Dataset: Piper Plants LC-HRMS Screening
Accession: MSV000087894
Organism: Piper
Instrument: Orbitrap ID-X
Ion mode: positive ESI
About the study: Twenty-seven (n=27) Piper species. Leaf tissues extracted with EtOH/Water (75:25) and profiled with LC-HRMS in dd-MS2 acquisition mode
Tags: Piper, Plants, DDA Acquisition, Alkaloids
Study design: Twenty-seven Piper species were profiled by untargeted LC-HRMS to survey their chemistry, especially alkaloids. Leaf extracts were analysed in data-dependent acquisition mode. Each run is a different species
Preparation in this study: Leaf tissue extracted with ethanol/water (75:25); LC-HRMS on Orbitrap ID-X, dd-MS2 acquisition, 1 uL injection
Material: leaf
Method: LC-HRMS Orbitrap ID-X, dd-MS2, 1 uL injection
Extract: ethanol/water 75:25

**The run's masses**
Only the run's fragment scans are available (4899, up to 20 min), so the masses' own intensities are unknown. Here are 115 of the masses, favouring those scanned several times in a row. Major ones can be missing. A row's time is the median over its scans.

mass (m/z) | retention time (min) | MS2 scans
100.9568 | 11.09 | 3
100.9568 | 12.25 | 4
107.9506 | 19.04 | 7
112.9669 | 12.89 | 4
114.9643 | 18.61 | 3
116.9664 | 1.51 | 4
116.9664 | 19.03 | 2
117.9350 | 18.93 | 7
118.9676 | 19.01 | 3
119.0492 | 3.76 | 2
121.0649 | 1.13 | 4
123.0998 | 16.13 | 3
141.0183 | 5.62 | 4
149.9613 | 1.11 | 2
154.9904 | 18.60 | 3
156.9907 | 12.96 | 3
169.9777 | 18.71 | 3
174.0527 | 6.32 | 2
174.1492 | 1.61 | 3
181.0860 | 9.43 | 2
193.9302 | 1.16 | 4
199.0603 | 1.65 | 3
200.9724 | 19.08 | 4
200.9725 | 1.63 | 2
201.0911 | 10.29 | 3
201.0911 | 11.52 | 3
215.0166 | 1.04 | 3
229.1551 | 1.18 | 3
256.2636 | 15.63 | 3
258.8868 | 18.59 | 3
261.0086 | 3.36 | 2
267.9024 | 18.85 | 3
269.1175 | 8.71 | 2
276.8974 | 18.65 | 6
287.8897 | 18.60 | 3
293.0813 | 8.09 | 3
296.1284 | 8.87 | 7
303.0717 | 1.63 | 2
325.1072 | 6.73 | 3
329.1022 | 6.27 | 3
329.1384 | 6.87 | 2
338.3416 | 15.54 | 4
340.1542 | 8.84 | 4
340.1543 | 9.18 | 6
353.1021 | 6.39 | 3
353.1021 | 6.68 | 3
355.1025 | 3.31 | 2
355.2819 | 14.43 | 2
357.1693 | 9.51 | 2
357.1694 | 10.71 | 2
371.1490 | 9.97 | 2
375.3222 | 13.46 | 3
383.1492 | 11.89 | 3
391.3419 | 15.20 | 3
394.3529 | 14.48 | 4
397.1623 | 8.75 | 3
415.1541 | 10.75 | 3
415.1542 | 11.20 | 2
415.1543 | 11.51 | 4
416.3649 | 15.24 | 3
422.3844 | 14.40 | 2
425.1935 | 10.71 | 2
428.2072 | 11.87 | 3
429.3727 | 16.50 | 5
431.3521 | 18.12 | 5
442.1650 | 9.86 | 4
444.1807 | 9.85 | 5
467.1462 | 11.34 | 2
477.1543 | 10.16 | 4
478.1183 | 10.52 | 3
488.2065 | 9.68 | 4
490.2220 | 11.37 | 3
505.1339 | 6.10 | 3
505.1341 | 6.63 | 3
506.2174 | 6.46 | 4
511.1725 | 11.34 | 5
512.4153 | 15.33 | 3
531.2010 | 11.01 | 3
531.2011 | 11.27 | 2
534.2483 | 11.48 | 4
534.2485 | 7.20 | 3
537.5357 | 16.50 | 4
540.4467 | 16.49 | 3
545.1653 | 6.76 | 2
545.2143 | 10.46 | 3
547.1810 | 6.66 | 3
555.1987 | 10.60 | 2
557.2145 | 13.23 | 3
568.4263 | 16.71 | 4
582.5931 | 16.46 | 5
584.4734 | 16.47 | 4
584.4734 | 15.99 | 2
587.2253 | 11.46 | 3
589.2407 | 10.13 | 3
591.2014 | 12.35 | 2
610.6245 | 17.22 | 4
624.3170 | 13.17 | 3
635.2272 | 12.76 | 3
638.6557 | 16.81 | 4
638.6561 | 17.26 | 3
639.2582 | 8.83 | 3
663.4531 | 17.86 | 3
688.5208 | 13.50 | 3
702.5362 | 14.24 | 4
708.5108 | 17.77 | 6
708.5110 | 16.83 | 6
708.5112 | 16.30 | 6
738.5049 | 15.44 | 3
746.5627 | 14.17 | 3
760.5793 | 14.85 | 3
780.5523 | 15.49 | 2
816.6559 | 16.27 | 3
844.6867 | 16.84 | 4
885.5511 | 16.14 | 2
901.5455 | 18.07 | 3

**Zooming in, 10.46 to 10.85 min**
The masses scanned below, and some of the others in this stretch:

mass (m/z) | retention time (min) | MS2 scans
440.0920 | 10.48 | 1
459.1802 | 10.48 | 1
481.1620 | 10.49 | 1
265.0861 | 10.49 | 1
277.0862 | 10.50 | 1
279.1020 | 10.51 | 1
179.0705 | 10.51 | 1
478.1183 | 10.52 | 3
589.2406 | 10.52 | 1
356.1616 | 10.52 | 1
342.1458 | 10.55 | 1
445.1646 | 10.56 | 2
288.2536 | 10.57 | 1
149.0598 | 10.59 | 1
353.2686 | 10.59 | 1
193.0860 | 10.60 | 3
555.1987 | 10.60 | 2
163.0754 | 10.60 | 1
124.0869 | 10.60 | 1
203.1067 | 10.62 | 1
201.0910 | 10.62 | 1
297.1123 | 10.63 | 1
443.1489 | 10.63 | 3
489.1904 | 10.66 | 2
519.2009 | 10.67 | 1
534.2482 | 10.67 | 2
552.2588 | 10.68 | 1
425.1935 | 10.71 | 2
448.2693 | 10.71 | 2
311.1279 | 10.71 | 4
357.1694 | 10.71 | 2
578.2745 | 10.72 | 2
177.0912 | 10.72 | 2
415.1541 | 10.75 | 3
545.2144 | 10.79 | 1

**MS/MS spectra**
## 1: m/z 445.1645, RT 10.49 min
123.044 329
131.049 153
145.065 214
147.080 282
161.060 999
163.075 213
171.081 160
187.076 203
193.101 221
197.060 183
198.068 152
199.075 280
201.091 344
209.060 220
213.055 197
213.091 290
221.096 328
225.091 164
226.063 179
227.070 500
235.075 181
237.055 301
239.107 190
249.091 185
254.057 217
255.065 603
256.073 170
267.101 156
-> Likely formula C27H24O6 ([M+H]+, ion C27H25O6+). Estimated probability 0.77.
Peak formulas, by exact mass:
123.044: C7H7O2+
131.049: C9H7O+
145.065: C10H9O+
147.080: C10H11O+
161.060: C10H9O2+
163.075: C10H11O2+
171.081: C12H11O+
187.076: C12H11O2+
193.101: C15H13+
197.060: C13H9O2+
198.068: C13H10O2+•
199.075: C13H11O2+
201.091: C13H13O2+
209.060: C14H9O2+
213.055: C13H9O3+
213.091: C14H13O2+
221.096: C16H13O+
225.091: C15H13O2+
226.063: C14H10O3+•
227.070: C14H11O3+
235.075: C16H11O2+
237.055: C15H9O3+
239.107: C16H15O2+
249.091: C17H13O2+ loss of C10H12O4
254.057: C15H10O4+•
255.065: C15H11O4+ loss of C12H14O2
256.073: C15H12O4+•
267.101: C17H15O3+ loss of C10H10O3

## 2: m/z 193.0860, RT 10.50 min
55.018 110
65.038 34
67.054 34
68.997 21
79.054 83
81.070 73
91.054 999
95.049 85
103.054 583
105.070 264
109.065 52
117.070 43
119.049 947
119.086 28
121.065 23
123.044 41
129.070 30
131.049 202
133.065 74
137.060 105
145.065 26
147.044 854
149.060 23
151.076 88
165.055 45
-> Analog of 4-hydroxy-6-(4-hydroxyphenyl)hexa-3,5-dien-2-one (CC(=O)C=C(O)C=Cc1ccc(O)cc1); mass difference -12.0000, -C. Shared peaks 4, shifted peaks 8. So [M+H]+ of C11H12O3. The link is tentative.
Peak formulas, by exact mass:
79.054: C6H7+ loss of C5H6O3
91.054: C7H7+ loss of C4H6O3
95.049: C6H7O+ loss of C5H6O2
103.054: C8H7+ loss of C3H6O3
105.070: C8H9+ loss of C3H4O3
117.070: C9H9+ loss of C2H4O3
119.049: C8H7O+ loss of C3H6O2
119.086: C9H11+ loss of C2H2O3
129.070: C10H9+ loss of CH2O2 + H2O
131.049: C9H7O+ loss of C2H6O2
133.065: C9H9O+ loss of C2H4O2
145.065: C10H9O+ loss of CH4O2
147.044: C9H7O2+ loss of C2H6O

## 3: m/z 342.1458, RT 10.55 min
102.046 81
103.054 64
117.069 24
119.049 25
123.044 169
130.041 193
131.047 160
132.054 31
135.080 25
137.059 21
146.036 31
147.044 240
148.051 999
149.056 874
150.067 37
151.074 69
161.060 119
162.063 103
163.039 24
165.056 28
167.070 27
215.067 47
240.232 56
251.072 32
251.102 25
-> Low-mass fragments fit 123.044 C7H7O2+, 103.054 C8H7+. Tentative formulas, best first: C18H20N3O4+ 0.12. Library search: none.

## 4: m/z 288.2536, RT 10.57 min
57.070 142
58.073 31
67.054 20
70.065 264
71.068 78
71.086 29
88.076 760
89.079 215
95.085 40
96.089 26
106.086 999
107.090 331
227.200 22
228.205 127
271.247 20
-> [M+H]+ of C16H33NO3; a weak lead is Lauryl diethanolamide, CCCCCCCCCCCC(=O)N(CCO)CCO or something close to it. Estimated probability 0.67. Likely class: Fatty Acyls.
Peak formulas, by exact mass:
57.070: C4H9+
70.065: C4H8N+
88.076: C4H10NO+
95.085: C7H11+
106.086: C4H12NO2+ loss of C12H22O

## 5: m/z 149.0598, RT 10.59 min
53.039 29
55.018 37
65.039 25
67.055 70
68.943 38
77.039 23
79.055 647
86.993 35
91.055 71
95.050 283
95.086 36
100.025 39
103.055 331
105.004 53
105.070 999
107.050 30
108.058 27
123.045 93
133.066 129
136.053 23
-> Composition C9H9O2+; not identified further. Estimated probability 1.00.
Peak formulas, by exact mass:
67.055: C5H7+ loss of C4H2O2
79.055: C6H7+ loss of C3H2O2
91.055: C7H7+ loss of C2H2O2
95.050: C6H7O+ loss of C3H2O
103.055: C8H7+ loss of CH2O2
105.070: C8H9+ loss of CO2
123.045: C7H7O2+ loss of C2H2

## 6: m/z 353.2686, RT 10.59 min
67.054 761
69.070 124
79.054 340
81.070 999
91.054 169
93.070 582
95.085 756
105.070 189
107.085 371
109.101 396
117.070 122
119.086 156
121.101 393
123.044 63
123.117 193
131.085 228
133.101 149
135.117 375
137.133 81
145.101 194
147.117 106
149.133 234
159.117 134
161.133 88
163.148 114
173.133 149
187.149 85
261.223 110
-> [M+H]+ of MG 18:3, C21H36O4. Estimated probability 0.93.
Peak formulas, by exact mass:
67.054: C5H7+
69.070: C5H9+
79.054: C6H7+
81.070: C6H9+
91.054: C7H7+
93.070: C7H9+
95.085: C7H11+
105.070: C8H9+
107.085: C8H11+
109.101: C8H13+
117.070: C9H9+
119.086: C9H11+
121.101: C9H13+
123.044: C7H7O2+
123.117: C9H15+
131.085: C10H11+
133.101: C10H13+
135.117: C10H15+
137.133: C10H17+
145.101: C11H13+
147.117: C11H15+
149.133: C11H17+
159.117: C12H15+
161.133: C12H17+ loss of C9H20O4
163.148: C12H19+ loss of C9H18O4
173.133: C13H17+
187.149: C14H19+

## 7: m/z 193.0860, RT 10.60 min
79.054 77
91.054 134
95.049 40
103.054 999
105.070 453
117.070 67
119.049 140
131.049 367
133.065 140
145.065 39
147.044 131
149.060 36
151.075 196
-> Composition C11H13O3+; not identified further. Estimated probability 0.99.
Peak formulas, by exact mass:
79.054: C6H7+ loss of C5H6O3
91.054: C7H7+ loss of C4H6O3
95.049: C6H7O+ loss of C5H6O2
103.054: C8H7+ loss of C3H6O3
105.070: C8H9+ loss of C3H4O3
117.070: C9H9+ loss of C2H4O3
119.049: C8H7O+ loss of C3H6O2
131.049: C9H7O+ loss of C2H6O2
133.065: C9H9O+ loss of C2H4O2
147.044: C9H7O2+ loss of C2H6O
151.075: C9H11O2+ loss of C2H2O

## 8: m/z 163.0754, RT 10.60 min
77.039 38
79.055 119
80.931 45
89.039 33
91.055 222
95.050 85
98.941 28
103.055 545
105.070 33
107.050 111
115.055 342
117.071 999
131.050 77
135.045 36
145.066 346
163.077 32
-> Composition C10H11O2+; not identified further. Estimated probability 1.00.
Peak formulas, by exact mass:
79.055: C6H7+ loss of C4H4O2
91.055: C7H7+ loss of C3H4O2
95.050: C6H7O+ loss of C4H4O
103.055: C8H7+ loss of C2H4O2
107.050: C7H7O+ loss of C3H4O
115.055: C9H7+ loss of CH4O2
117.071: C9H9+ loss of CH2O2
163.077: C10H11O2+ (precursor)

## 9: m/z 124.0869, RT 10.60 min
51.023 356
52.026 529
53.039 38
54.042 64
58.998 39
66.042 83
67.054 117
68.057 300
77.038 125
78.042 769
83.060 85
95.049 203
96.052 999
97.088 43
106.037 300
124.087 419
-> Low-mass fragments fit 95.049 C6H7O+, 83.060 C4H7N2+, 77.038 C6H5+, 67.054 C5H7+, 51.023 C4H3+. No formula scored well. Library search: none.

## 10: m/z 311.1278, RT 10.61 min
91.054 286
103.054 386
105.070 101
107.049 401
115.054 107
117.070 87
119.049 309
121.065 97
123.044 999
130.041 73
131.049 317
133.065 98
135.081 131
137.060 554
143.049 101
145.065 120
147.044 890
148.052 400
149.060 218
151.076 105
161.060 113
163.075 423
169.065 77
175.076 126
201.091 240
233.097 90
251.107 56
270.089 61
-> Composition C19H19O4+; not identified further. Estimated probability 1.00.
Peak formulas, by exact mass:
91.054: C7H7+
103.054: C8H7+
105.070: C8H9+
107.049: C7H7O+
115.054: C9H7+ loss of C10H12O4
117.070: C9H9+ loss of C10H10O4
119.049: C8H7O+ loss of C11H12O3
121.065: C8H9O+ loss of C11H10O3
123.044: C7H7O2+ loss of C12H12O2
131.049: C9H7O+ loss of C10H12O3
133.065: C9H9O+ loss of C10H10O3
135.081: C9H11O+ loss of C10H8O3
137.060: C8H9O2+ loss of C11H10O2
143.049: C10H7O+ loss of C9H12O3
145.065: C10H9O+ loss of C9H10O3
147.044: C9H7O2+ loss of C10H12O2
148.052: C9H8O2+•
149.060: C9H9O2+ loss of C10H10O2
151.076: C9H11O2+ loss of C10H8O2
161.060: C10H9O2+ loss of C9H10O2
163.075: C10H11O2+ loss of C9H8O2
169.065: C12H9O+ loss of C7H10O3
175.076: C11H11O2+ loss of C8H8O2
201.091: C13H13O2+ loss of C6H6O2
233.097: C17H13O+ loss of C2H6O3
251.107: C17H15O2+ loss of C2H4O2

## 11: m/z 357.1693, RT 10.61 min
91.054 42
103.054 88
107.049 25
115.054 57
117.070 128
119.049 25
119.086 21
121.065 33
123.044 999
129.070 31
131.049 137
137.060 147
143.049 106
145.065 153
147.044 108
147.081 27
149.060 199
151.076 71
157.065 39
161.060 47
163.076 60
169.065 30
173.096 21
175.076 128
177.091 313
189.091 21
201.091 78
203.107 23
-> Composition C21H25O5+; not identified further. Estimated probability 0.93.
Peak formulas, by exact mass:
91.054: C7H7+
103.054: C8H7+
115.054: C9H7+
117.070: C9H9+
123.044: C7H7O2+
131.049: C9H7O+
137.060: C8H9O2+
143.049: C10H7O+
145.065: C10H9O+
147.044: C9H7O2+
149.060: C9H9O2+
151.076: C9H11O2+
161.060: C10H9O2+ loss of C11H16O3
163.076: C10H11O2+ loss of C11H14O3
175.076: C11H11O2+ loss of C10H14O3
177.091: C11H13O2+ loss of C10H12O3
201.091: C13H13O2+ loss of C8H12O3

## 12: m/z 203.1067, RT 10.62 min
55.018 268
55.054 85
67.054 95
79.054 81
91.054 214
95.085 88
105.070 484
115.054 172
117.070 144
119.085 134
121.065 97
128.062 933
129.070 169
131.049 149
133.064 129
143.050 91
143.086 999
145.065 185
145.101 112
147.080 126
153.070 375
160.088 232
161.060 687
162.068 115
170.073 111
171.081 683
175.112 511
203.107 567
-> Composition C13H15O2+; not identified further. Estimated probability 1.00.
Peak formulas, by exact mass:
55.018: C3H3O+ loss of C10H12O
55.054: C4H7+ loss of C9H8O2
67.054: C5H7+ loss of C8H8O2
79.054: C6H7+ loss of C7H8O2
91.054: C7H7+ loss of C6H8O2
95.085: C7H11+ loss of C6H4O2
105.070: C8H9+ loss of C5H6O2
115.054: C9H7+ loss of C4H8O2
117.070: C9H9+ loss of C4H6O2
119.085: C9H11+ loss of C4H4O2
121.065: C8H9O+ loss of C5H6O
128.062: C10H8+•
129.070: C10H9+ loss of C3H6O2
131.049: C9H7O+ loss of C4H8O
133.064: C9H9O+ loss of C4H6O
143.050: C10H7O+ loss of C3H8O
143.086: C11H11+ loss of C2H4O2
145.065: C10H9O+ loss of C3H6O
145.101: C11H13+ loss of C2H2O2
147.080: C10H11O+ loss of C3H4O
153.070: C12H9+
160.088: C11H12O+•
161.060: C10H9O2+ loss of C3H6
162.068: C10H10O2+•
170.073: C12H10O+•
171.081: C12H11O+ loss of CH4O
175.112: C12H15O+ loss of CO
203.107: C13H15O2+ (precursor)

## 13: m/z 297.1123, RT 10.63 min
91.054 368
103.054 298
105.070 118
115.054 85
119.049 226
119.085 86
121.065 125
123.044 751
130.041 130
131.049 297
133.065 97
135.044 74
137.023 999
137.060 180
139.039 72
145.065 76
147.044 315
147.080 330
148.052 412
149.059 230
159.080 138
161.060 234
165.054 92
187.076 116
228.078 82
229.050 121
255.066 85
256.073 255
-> Composition C18H17O4+; not identified further. Estimated probability 0.99.
Peak formulas, by exact mass:
91.054: C7H7+
103.054: C8H7+ loss of C10H10O4
105.070: C8H9+ loss of C10H8O4
115.054: C9H7+ loss of C9H10O4
119.049: C8H7O+ loss of C10H10O3
119.085: C9H11+ loss of C9H6O4
121.065: C8H9O+ loss of C10H8O3
123.044: C7H7O2+ loss of C11H10O2
130.041: C9H6O+•
131.049: C9H7O+ loss of C9H10O3
133.065: C9H9O+ loss of C9H8O3
135.044: C8H7O2+ loss of C10H10O2
137.023: C7H5O3+ loss of C11H12O
137.060: C8H9O2+ loss of C10H8O2
139.039: C7H7O3+ loss of C11H10O
145.065: C10H9O+ loss of C8H8O3
147.044: C9H7O2+ loss of C9H10O2
147.080: C10H11O+ loss of C8H6O3
148.052: C9H8O2+•
149.059: C9H9O2+ loss of C9H8O2
159.080: C11H11O+ loss of C7H6O3
161.060: C10H9O2+ loss of C8H8O2
165.054: C9H9O3+ loss of C9H8O
187.076: C12H11O2+ loss of C6H6O2
229.050: C13H9O4+ loss of C5H8
255.066: C15H11O4+ loss of C3H6
256.073: C15H12O4+•

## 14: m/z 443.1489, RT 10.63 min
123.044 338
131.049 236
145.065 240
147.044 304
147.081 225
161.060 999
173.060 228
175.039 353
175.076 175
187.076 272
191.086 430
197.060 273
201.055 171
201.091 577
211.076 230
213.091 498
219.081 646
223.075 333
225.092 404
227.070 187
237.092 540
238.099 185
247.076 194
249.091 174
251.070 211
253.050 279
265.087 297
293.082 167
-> Likely formula C27H22O6 ([M+H]+, ion C27H23O6+). Estimated probability 0.93. Likely class: 2-arylbenzofuran flavonoids.
Ranked candidates for C27H22O6 [M+H]+:
Mulberrofuran H, CC12C=C(c3c(O)cc(-c4cc5ccc(O)cc5o4)cc3O)CC(C1)c1ccc(O)cc1O2 (0.60)
something else (0.40)
Peak formulas, by exact mass:
123.044: C7H7O2+
131.049: C9H7O+
145.065: C10H9O+
147.044: C9H7O2+
147.081: C10H11O+
161.060: C10H9O2+
173.060: C11H9O2+
175.039: C10H7O3+
175.076: C11H11O2+
187.076: C12H11O2+
191.086: C15H11+
197.060: C13H9O2+
201.055: C12H9O3+
201.091: C13H13O2+
211.076: C14H11O2+
213.091: C14H13O2+
219.081: C16H11O+
223.075: C15H11O2+
225.092: C15H13O2+
227.070: C14H11O3+
237.092: C16H13O2+
238.099: C16H14O2+•
247.076: C17H11O2+ loss of C10H12O4
249.091: C17H13O2+ loss of C10H10O4
251.070: C16H11O3+ loss of C11H12O3
253.050: C15H9O4+ loss of C12H14O2

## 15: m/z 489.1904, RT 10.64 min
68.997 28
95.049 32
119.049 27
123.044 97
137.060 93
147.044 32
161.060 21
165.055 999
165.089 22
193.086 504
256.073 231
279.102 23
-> Tentative formulas, best first: C29H29O7+ 0.74; C21H33N2O9S+ 0.17. Assuming C29H29O7+: fragments: 193.086 C11H13O3+, 165.055 C9H9O3+, 137.060 C8H9O2+, 123.044 C7H7O2+. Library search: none.

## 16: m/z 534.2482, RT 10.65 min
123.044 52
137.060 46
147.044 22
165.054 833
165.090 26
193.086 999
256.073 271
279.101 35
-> Tentative formulas, best first: C31H36NO7+ 0.59; C23H40N3O9S+ 0.10. The first would be C31H35NO7 as [M+H]+. Assuming C31H36NO7+: fragment formulas: 193.086 C11H13O3+, 165.054 C9H9O3+, 137.060 C8H9O2+, 123.044 C7H7O2+. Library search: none.

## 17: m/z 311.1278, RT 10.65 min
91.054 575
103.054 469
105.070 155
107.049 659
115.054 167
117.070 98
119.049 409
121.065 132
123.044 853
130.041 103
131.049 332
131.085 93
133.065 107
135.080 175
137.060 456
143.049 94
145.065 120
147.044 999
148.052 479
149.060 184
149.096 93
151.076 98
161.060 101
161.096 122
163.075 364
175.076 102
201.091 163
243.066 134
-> Composition C19H19O4+; not identified further. Estimated probability 1.00.
Peak formulas, by exact mass:
91.054: C7H7+
103.054: C8H7+
105.070: C8H9+
107.049: C7H7O+
115.054: C9H7+ loss of C10H12O4
117.070: C9H9+ loss of C10H10O4
119.049: C8H7O+ loss of C11H12O3
121.065: C8H9O+ loss of C11H10O3
123.044: C7H7O2+ loss of C12H12O2
130.041: C9H6O+•
131.049: C9H7O+ loss of C10H12O3
131.085: C10H11+ loss of C9H8O4
133.065: C9H9O+ loss of C10H10O3
135.080: C9H11O+ loss of C10H8O3
137.060: C8H9O2+ loss of C11H10O2
143.049: C10H7O+ loss of C9H12O3
145.065: C10H9O+ loss of C9H10O3
147.044: C9H7O2+ loss of C10H12O2
148.052: C9H8O2+•
149.060: C9H9O2+ loss of C10H10O2
149.096: C10H13O+ loss of C9H6O3
151.076: C9H11O2+ loss of C10H8O2
161.060: C10H9O2+ loss of C9H10O2
161.096: C11H13O+ loss of C8H6O3
163.075: C10H11O2+ loss of C9H8O2
175.076: C11H11O2+ loss of C8H8O2
201.091: C13H13O2+ loss of C6H6O2

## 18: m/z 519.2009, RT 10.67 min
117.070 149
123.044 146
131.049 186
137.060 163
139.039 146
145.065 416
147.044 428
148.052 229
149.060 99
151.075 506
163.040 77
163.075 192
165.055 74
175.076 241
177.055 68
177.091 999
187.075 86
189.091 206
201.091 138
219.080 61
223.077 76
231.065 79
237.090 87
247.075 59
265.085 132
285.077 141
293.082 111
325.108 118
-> Tentative composition C30H31O8+. Estimated probability 0.51.
Peak formulas, by exact mass:
117.070: C9H9+
123.044: C7H7O2+
131.049: C9H7O+
137.060: C8H9O2+
139.039: C7H7O3+
145.065: C10H9O+
147.044: C9H7O2+
148.052: C9H8O2+•
149.060: C9H9O2+
151.075: C9H11O2+
163.040: C9H7O3+
163.075: C10H11O2+
165.055: C9H9O3+
177.055: C10H9O3+
177.091: C11H13O2+
187.075: C12H11O2+
189.091: C12H13O2+
201.091: C13H13O2+
219.080: C16H11O+
231.065: C13H11O4+
247.075: C17H11O2+
265.085: C17H13O3+

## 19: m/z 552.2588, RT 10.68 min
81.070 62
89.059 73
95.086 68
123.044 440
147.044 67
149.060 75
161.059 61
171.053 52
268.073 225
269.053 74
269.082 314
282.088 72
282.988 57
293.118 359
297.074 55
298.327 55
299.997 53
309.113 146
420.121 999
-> Low-mass fragments fit 123.044 C7H7O2+, 95.086 C7H11+, 81.070 C6H9+. No formula scored well. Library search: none.

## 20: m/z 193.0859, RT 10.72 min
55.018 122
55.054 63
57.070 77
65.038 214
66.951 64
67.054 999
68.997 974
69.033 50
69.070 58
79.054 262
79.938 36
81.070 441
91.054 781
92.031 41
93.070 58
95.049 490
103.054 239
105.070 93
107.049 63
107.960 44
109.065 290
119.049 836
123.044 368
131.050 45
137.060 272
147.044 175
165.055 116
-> Composition C11H13O3+; not identified further. Estimated probability 1.00.
Peak formulas, by exact mass:
55.018: C3H3O+ loss of C8H10O2
55.054: C4H7+ loss of C7H6O3
57.070: C4H9+ loss of C7H4O3
65.038: C5H5+ loss of C6H8O3
67.054: C5H7+ loss of C6H6O3
68.997: C3HO2+ loss of C8H12O
69.033: C4H5O+ loss of C7H8O2
69.070: C5H9+ loss of C6H4O3
79.054: C6H7+ loss of C5H6O3
81.070: C6H9+ loss of C5H4O3
91.054: C7H7+ loss of C4H6O3
93.070: C7H9+ loss of C4H4O3
95.049: C6H7O+ loss of C5H6O2
103.054: C8H7+ loss of C3H6O3
105.070: C8H9+ loss of C3H4O3
107.049: C7H7O+ loss of C4H6O2
109.065: C7H9O+ loss of C4H4O2
119.049: C8H7O+ loss of C3H6O2
123.044: C7H7O2+ loss of C4H6O
131.050: C9H7O+ loss of C2H6O2
137.060: C8H9O2+ loss of C3H4O
147.044: C9H7O2+ loss of C2H6O
165.055: C9H9O3+ loss of C2H4

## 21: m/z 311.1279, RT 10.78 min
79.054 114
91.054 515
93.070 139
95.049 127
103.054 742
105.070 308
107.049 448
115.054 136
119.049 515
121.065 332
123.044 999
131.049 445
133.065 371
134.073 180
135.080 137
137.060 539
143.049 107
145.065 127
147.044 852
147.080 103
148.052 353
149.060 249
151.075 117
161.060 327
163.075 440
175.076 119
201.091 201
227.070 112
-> Composition C19H19O4+; not identified further. Estimated probability 1.00.
Peak formulas, by exact mass:
79.054: C6H7+
91.054: C7H7+
93.070: C7H9+
95.049: C6H7O+
103.054: C8H7+
105.070: C8H9+
107.049: C7H7O+
115.054: C9H7+ loss of C10H12O4
119.049: C8H7O+ loss of C11H12O3
121.065: C8H9O+ loss of C11H10O3
123.044: C7H7O2+ loss of C12H12O2
131.049: C9H7O+ loss of C10H12O3
133.065: C9H9O+ loss of C10H10O3
134.073: C9H10O+•
135.080: C9H11O+ loss of C10H8O3
137.060: C8H9O2+ loss of C11H10O2
143.049: C10H7O+ loss of C9H12O3
145.065: C10H9O+ loss of C9H10O3
147.044: C9H7O2+ loss of C10H12O2
147.080: C10H11O+ loss of C9H8O3
148.052: C9H8O2+•
149.060: C9H9O2+ loss of C10H10O2
151.075: C9H11O2+ loss of C10H8O2
161.060: C10H9O2+ loss of C9H10O2
163.075: C10H11O2+ loss of C9H8O2
175.076: C11H11O2+ loss of C8H8O2
201.091: C13H13O2+ loss of C6H6O2
227.070: C14H11O3+ loss of C5H8O

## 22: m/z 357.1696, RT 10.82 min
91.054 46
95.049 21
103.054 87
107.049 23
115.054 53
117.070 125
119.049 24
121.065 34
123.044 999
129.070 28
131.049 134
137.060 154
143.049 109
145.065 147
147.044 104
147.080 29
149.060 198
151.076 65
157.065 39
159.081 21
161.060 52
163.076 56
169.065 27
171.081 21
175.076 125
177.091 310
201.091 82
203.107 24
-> Composition C21H25O5+; not identified further. Estimated probability 0.93.
Peak formulas, by exact mass:
91.054: C7H7+
103.054: C8H7+
115.054: C9H7+
117.070: C9H9+
123.044: C7H7O2+
131.049: C9H7O+
137.060: C8H9O2+
143.049: C10H7O+
145.065: C10H9O+
147.044: C9H7O2+
149.060: C9H9O2+
151.076: C9H11O2+
161.060: C10H9O2+ loss of C11H16O3
163.076: C10H11O2+ loss of C11H14O3
175.076: C11H11O2+ loss of C10H14O3
177.091: C11H13O2+ loss of C10H12O3
201.091: C13H13O2+ loss of C8H12O3

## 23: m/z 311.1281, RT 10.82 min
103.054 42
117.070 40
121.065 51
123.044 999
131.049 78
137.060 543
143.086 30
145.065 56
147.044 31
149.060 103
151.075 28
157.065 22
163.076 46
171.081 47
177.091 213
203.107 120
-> Composition C19H19O4+; not identified further. Estimated probability 1.00.
Peak formulas, by exact mass:
103.054: C8H7+
121.065: C8H9O+ loss of C11H10O3
123.044: C7H7O2+ loss of C12H12O2
131.049: C9H7O+ loss of C10H12O3
137.060: C8H9O2+ loss of C11H10O2
145.065: C10H9O+ loss of C9H10O3
149.060: C9H9O2+ loss of C10H10O2
163.076: C10H11O2+ loss of C9H8O2
171.081: C12H11O+ loss of C7H8O3
177.091: C11H13O2+ loss of C8H6O2
203.107: C13H15O2+ loss of C6H4O2

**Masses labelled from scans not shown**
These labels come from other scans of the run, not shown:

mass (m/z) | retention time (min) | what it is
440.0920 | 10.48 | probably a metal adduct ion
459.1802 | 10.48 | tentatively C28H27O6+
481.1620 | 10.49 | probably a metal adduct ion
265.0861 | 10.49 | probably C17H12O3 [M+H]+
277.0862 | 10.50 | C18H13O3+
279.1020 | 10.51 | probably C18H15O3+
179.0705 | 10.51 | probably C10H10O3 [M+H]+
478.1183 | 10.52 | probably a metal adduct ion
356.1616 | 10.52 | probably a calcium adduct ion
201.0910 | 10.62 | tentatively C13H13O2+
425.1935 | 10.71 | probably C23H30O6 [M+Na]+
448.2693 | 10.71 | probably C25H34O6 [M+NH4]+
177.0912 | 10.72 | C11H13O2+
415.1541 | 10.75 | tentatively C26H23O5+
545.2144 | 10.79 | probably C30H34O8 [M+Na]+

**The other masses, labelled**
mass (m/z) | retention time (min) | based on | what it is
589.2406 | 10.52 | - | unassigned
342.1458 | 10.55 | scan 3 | unassigned
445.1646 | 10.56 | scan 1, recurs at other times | probably C27H24O6 [M+H]+ (perhaps background, or a peak's tail)
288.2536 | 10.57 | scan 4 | tentatively Lauryl diethanolamide or an isomer, C16H33NO3 [M+H]+, usually a lab contaminant
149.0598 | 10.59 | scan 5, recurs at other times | C9H9O2+ (perhaps background, or a peak's tail)
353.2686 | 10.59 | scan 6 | MG 18:3, C21H36O4 [M+H]+
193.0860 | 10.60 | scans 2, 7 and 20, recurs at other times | probably C11H12O3 [M+H]+ (perhaps background, or a peak's tail)
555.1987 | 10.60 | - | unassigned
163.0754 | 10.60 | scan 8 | C10H11O2+
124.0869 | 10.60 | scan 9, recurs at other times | unassigned (perhaps background, or a peak's tail)
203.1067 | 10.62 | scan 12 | C13H15O2+
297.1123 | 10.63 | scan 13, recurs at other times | C18H17O4+ (perhaps background, or a peak's tail)
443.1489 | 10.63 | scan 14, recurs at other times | probably C27H22O6 [M+H]+ (perhaps background, or a peak's tail)
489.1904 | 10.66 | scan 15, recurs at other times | unassigned (perhaps background, or a peak's tail)
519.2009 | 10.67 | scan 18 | tentatively C30H31O8+
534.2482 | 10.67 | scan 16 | unassigned
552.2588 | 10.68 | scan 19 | unassigned
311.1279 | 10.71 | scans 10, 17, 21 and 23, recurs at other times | C19H19O4+ (perhaps background, or a peak's tail)
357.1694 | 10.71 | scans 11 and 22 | C21H25O5+
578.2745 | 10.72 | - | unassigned